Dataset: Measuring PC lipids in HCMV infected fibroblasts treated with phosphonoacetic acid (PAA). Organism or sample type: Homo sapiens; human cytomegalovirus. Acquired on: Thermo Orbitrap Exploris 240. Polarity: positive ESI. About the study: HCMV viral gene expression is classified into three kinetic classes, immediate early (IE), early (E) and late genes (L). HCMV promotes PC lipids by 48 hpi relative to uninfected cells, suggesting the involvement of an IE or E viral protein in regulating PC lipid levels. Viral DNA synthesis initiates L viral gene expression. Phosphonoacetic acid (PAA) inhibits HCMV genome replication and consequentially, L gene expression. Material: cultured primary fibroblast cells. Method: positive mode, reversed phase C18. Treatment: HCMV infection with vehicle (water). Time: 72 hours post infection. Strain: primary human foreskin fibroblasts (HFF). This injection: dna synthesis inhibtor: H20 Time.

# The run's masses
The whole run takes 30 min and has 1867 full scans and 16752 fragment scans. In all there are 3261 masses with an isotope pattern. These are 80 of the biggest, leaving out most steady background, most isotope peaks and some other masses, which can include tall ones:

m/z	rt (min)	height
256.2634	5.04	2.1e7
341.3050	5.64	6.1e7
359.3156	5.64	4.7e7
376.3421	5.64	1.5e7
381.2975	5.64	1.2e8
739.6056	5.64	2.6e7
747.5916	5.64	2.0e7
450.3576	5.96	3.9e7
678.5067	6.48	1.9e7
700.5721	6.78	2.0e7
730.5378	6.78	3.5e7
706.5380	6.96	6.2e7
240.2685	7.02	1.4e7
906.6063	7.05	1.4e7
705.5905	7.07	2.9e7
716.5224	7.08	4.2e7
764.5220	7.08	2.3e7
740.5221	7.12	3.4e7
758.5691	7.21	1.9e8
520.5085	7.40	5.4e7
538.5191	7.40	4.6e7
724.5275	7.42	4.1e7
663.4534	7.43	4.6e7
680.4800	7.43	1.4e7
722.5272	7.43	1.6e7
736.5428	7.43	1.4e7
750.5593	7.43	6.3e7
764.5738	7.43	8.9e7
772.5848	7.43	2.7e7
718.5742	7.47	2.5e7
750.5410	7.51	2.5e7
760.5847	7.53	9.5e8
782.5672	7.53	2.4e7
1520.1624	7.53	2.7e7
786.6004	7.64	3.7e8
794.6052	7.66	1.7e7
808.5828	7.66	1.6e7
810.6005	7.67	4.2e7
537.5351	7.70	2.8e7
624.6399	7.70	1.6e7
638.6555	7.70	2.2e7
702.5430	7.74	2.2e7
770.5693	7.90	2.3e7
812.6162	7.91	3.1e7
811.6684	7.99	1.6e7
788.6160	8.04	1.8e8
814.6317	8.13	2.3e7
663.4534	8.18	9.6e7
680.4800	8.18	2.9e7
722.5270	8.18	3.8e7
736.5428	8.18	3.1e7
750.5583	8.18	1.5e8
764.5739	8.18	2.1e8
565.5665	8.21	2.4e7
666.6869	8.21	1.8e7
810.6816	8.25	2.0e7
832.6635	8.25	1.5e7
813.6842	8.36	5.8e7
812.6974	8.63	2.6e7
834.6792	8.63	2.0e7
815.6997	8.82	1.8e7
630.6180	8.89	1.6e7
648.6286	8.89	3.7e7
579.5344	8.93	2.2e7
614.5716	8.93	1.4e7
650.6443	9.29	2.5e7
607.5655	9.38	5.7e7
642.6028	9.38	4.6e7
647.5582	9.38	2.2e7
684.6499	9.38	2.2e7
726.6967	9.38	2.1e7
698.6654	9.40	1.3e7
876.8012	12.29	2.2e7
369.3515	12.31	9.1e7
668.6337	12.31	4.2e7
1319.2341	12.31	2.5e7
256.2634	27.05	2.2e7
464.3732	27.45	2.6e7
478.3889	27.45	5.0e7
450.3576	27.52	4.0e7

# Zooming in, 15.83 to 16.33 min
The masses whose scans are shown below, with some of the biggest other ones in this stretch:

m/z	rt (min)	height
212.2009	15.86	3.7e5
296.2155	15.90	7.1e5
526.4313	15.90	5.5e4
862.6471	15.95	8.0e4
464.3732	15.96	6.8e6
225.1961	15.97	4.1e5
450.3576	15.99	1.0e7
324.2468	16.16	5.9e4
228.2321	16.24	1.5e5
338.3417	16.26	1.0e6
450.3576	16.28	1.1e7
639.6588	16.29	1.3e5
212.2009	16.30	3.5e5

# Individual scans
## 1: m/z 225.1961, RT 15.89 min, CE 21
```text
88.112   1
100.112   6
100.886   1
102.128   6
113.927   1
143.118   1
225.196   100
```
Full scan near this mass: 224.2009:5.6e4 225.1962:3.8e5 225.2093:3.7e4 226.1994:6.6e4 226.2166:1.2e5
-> Dicyclohexylurea, O=C(NC1CCCCC1)NC1CCCCC1; C13H24N2O, [M+H]+. No standard was run. Likely class: Organic carbonic acids and derivatives.
Assigned peaks: 225.196 C13H25N2O+ precursor; 143.118 C7H15N2O+ (piece *NC(=O)NC1CCCCC1); 102.128 C6H16N+; 100.112 C6H14N+ (piece *NC1CCCCC1); 88.112 C5H14N+
Candidates for C13H24N2O [M+H]+, with the chance of each: Dicyclohexylurea, O=C(NC1CCCCC1)NC1CCCCC1 (92%); something else (8%)

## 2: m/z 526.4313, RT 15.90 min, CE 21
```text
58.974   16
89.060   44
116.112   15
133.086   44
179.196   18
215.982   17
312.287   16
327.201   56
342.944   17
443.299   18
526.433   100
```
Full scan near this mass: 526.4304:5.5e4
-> C27H60NO8+; most likely C27H56O8 as [M+NH4]+. No structure assigned. Likely class: Organooxygen compounds. A better scan would help confirm this.
Assigned peaks: 526.433 C27H60NO8+ precursor; 327.201 C14H31O8+
Candidates for C27H56O8 [M+NH4]+, with the chance of each: CCCCCCCCCCCCCOCCOCCOCCOCCOCCOCCOCCO (27%); CC(C)CCCCCCCCCCOCCOCCOCCOCCOCCOCCOCCO (6%); CCCCCCCCCCCC(C)OCCOCCOCCOCCOCCOCCOCCO (in silico) (4%); something else (63%)

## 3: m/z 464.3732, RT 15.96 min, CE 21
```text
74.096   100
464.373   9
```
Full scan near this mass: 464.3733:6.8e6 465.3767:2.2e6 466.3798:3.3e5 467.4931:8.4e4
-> Tentative composition C28H50NO4+.
Assigned peaks: 464.373 C28H50NO4+ precursor; 74.096 C4H12N+

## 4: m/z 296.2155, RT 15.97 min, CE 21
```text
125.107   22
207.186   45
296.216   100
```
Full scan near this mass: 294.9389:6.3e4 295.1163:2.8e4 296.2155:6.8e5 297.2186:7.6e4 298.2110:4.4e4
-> Ion C16H30N3S+; neutral C16H29N3S, RDBE 4; structure open.
Assigned peaks: 296.216 C16H30N3S+ precursor; 207.186 C13H23N2+ (C3H7NS lost); 125.107 C7H13N2+

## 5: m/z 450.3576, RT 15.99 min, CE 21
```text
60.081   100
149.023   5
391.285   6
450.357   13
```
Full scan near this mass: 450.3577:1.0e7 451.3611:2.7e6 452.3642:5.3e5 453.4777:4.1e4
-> Ion formula C27H48NO4+; adduct and structure open.
Assigned peaks: 450.357 C27H48NO4+ precursor; 391.285 C24H39O4+ (C3H9N lost); 149.023 C8H5O3+; 60.081 C3H10N+

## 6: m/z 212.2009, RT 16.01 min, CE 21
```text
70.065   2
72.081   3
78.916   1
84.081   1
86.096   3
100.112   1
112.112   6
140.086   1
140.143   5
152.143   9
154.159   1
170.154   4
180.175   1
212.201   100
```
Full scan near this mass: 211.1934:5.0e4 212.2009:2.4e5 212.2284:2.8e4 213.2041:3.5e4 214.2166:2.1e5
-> Ion formula C13H26NO+; adduct and structure open.
Assigned peaks: 212.201 C13H26NO+ precursor; 180.175 C12H22N+ (CH4O lost); 170.154 C10H20NO+ (C3H6 lost); 154.159 C10H20N+ (C3H6O lost); 152.143 C10H18N+ (C3H8O lost); 140.143 C9H18N+ (C4H8O lost); 112.112 C7H14N+; 100.112 C6H14N+; 86.096 C5H12N+; 84.081 C5H10N+; 72.081 C4H10N+; 70.065 C4H8N+

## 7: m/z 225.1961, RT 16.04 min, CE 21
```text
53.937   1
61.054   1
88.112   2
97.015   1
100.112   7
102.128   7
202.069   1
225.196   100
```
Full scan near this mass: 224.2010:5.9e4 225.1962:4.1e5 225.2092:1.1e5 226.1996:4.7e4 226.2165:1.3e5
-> Dicyclohexylurea, O=C(NC1CCCCC1)NC1CCCCC1; C13H24N2O, [M+H]+. No standard was run. Likely class: Organic carbonic acids and derivatives.
Assigned peaks: 225.196 C13H25N2O+ precursor; 102.128 C6H16N+; 100.112 C6H14N+ (piece *NC1CCCCC1); 88.112 C5H14N+
Candidates for C13H24N2O [M+H]+, with the chance of each: Dicyclohexylurea, O=C(NC1CCCCC1)NC1CCCCC1 (91%); something else (9%)

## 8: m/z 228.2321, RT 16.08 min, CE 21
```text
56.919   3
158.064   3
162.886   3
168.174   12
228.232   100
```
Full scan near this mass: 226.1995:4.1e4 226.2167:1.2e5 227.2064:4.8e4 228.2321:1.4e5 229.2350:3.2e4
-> Tentative composition C14H30NO+.
Assigned peaks: 228.232 C14H30NO+ precursor; 168.174 C11H22N+ (C3H8O lost)

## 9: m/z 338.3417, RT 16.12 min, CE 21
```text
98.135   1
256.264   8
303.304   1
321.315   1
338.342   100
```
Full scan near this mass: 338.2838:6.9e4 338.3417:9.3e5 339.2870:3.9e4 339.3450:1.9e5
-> Ion formula C22H44NO+; adduct and structure open.
Assigned peaks: 338.342 C22H44NO+ precursor; 321.315 C22H41O+ (NH3 lost); 303.304 C22H39+ (H2O + NH3 lost); 256.264 C16H34NO+ (C6H10 lost)
Candidates for C22H43NO [M+H]+, with the chance of each: N-cyclohexylhexadecanamide, CCCCCCCCCCCCCCCC(=O)NC1CCCCC1 (14%); something else (86%)

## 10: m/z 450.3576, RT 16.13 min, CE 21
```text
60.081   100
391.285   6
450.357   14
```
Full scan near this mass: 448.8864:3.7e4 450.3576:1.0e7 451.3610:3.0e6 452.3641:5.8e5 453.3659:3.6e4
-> Ion formula C27H48NO4+; adduct and structure open.
Assigned peaks: 450.357 C27H48NO4+ precursor; 391.285 C24H39O4+ (C3H9N lost); 60.081 C3H10N+

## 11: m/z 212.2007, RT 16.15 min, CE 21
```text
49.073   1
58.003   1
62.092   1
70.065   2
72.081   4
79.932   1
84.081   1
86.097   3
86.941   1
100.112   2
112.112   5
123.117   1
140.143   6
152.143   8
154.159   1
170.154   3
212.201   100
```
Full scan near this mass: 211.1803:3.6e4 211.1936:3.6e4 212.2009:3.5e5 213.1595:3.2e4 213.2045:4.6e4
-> Ion formula C13H26NO+; adduct and structure open.
Assigned peaks: 212.201 C13H26NO+ precursor; 170.154 C10H20NO+ (C3H6 lost); 154.159 C10H20N+ (C3H6O lost); 152.143 C10H18N+ (C3H8O lost); 140.143 C9H18N+ (C4H8O lost); 123.117 C9H15+ (C4H11NO lost); 112.112 C7H14N+; 100.112 C6H14N+; 86.097 C5H12N+; 84.081 C5H10N+; 72.081 C4H10N+; 70.065 C4H8N+

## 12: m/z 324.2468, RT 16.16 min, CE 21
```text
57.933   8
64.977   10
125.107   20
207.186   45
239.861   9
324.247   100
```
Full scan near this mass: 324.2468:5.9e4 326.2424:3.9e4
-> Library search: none. Formula candidates: C18H34N3S+, score 0.31.

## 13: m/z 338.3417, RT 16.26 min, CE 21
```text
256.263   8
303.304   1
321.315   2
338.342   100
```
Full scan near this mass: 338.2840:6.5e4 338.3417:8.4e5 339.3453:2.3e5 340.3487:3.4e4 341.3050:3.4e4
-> Ion formula C22H44NO+; adduct and structure open.
Assigned peaks: 338.342 C22H44NO+ precursor; 321.315 C22H41O+ (NH3 lost); 303.304 C22H39+ (H2O + NH3 lost); 256.263 C16H34NO+ (C6H10 lost)
Candidates for C22H43NO [M+H]+, with the chance of each: N-cyclohexylhexadecanamide, CCCCCCCCCCCCCCCC(=O)NC1CCCCC1 (12%); something else (88%)

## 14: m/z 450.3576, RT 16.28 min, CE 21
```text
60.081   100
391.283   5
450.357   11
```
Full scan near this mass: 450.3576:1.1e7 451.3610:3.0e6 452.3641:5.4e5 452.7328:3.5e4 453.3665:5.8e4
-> Ion formula C27H48NO4+; adduct and structure open.
Assigned peaks: 450.357 C27H48NO4+ precursor; 60.081 C3H10N+

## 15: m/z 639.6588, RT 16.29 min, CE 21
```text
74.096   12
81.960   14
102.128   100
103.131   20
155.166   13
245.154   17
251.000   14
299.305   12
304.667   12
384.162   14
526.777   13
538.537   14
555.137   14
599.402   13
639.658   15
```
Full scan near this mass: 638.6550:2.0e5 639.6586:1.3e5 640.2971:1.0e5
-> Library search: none. No confident formula.

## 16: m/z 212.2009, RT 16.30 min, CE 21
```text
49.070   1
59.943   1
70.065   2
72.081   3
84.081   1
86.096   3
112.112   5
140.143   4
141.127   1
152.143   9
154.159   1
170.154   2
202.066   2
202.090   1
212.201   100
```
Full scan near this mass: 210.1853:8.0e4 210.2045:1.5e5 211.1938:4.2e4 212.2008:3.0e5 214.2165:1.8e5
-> Ion formula C13H26NO+; adduct and structure open.
Assigned peaks: 212.201 C13H26NO+ precursor; 170.154 C10H20NO+ (C3H6 lost); 154.159 C10H20N+ (C3H6O lost); 152.143 C10H18N+ (C3H8O lost); 141.127 C9H17O+ (C4H9N lost); 140.143 C9H18N+ (C4H8O lost); 112.112 C7H14N+; 86.096 C5H12N+; 84.081 C5H10N+; 72.081 C4H10N+; 70.065 C4H8N+

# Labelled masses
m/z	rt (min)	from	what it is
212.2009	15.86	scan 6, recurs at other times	C13H26NO+ (perhaps background, or a peak's tail)
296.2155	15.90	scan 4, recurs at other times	C16H30N3S+ (perhaps background, or a peak's tail)
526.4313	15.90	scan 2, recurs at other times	probably C27H56O8 [M+NH4]+ (perhaps background, or a peak's tail)
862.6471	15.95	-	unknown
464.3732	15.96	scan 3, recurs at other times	tentatively C28H50NO4+ (perhaps background, or a peak's tail)
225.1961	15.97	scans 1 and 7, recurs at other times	Dicyclohexylurea, C13H24N2O [M+H]+, usually a lab contaminant (perhaps background, or a peak's tail)
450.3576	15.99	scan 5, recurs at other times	C27H48NO4+ (perhaps background, or a peak's tail)
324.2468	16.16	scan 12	unknown
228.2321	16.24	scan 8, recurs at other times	tentatively C14H30NO+ (perhaps background, or a peak's tail)
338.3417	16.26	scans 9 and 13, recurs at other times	C22H44NO+ (perhaps background, or a peak's tail)
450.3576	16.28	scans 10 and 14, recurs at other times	C27H48NO4+ (perhaps background, or a peak's tail)
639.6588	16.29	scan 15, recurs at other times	unknown (perhaps background, or a peak's tail)
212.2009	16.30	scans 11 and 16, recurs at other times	C13H26NO+ (perhaps background, or a peak's tail)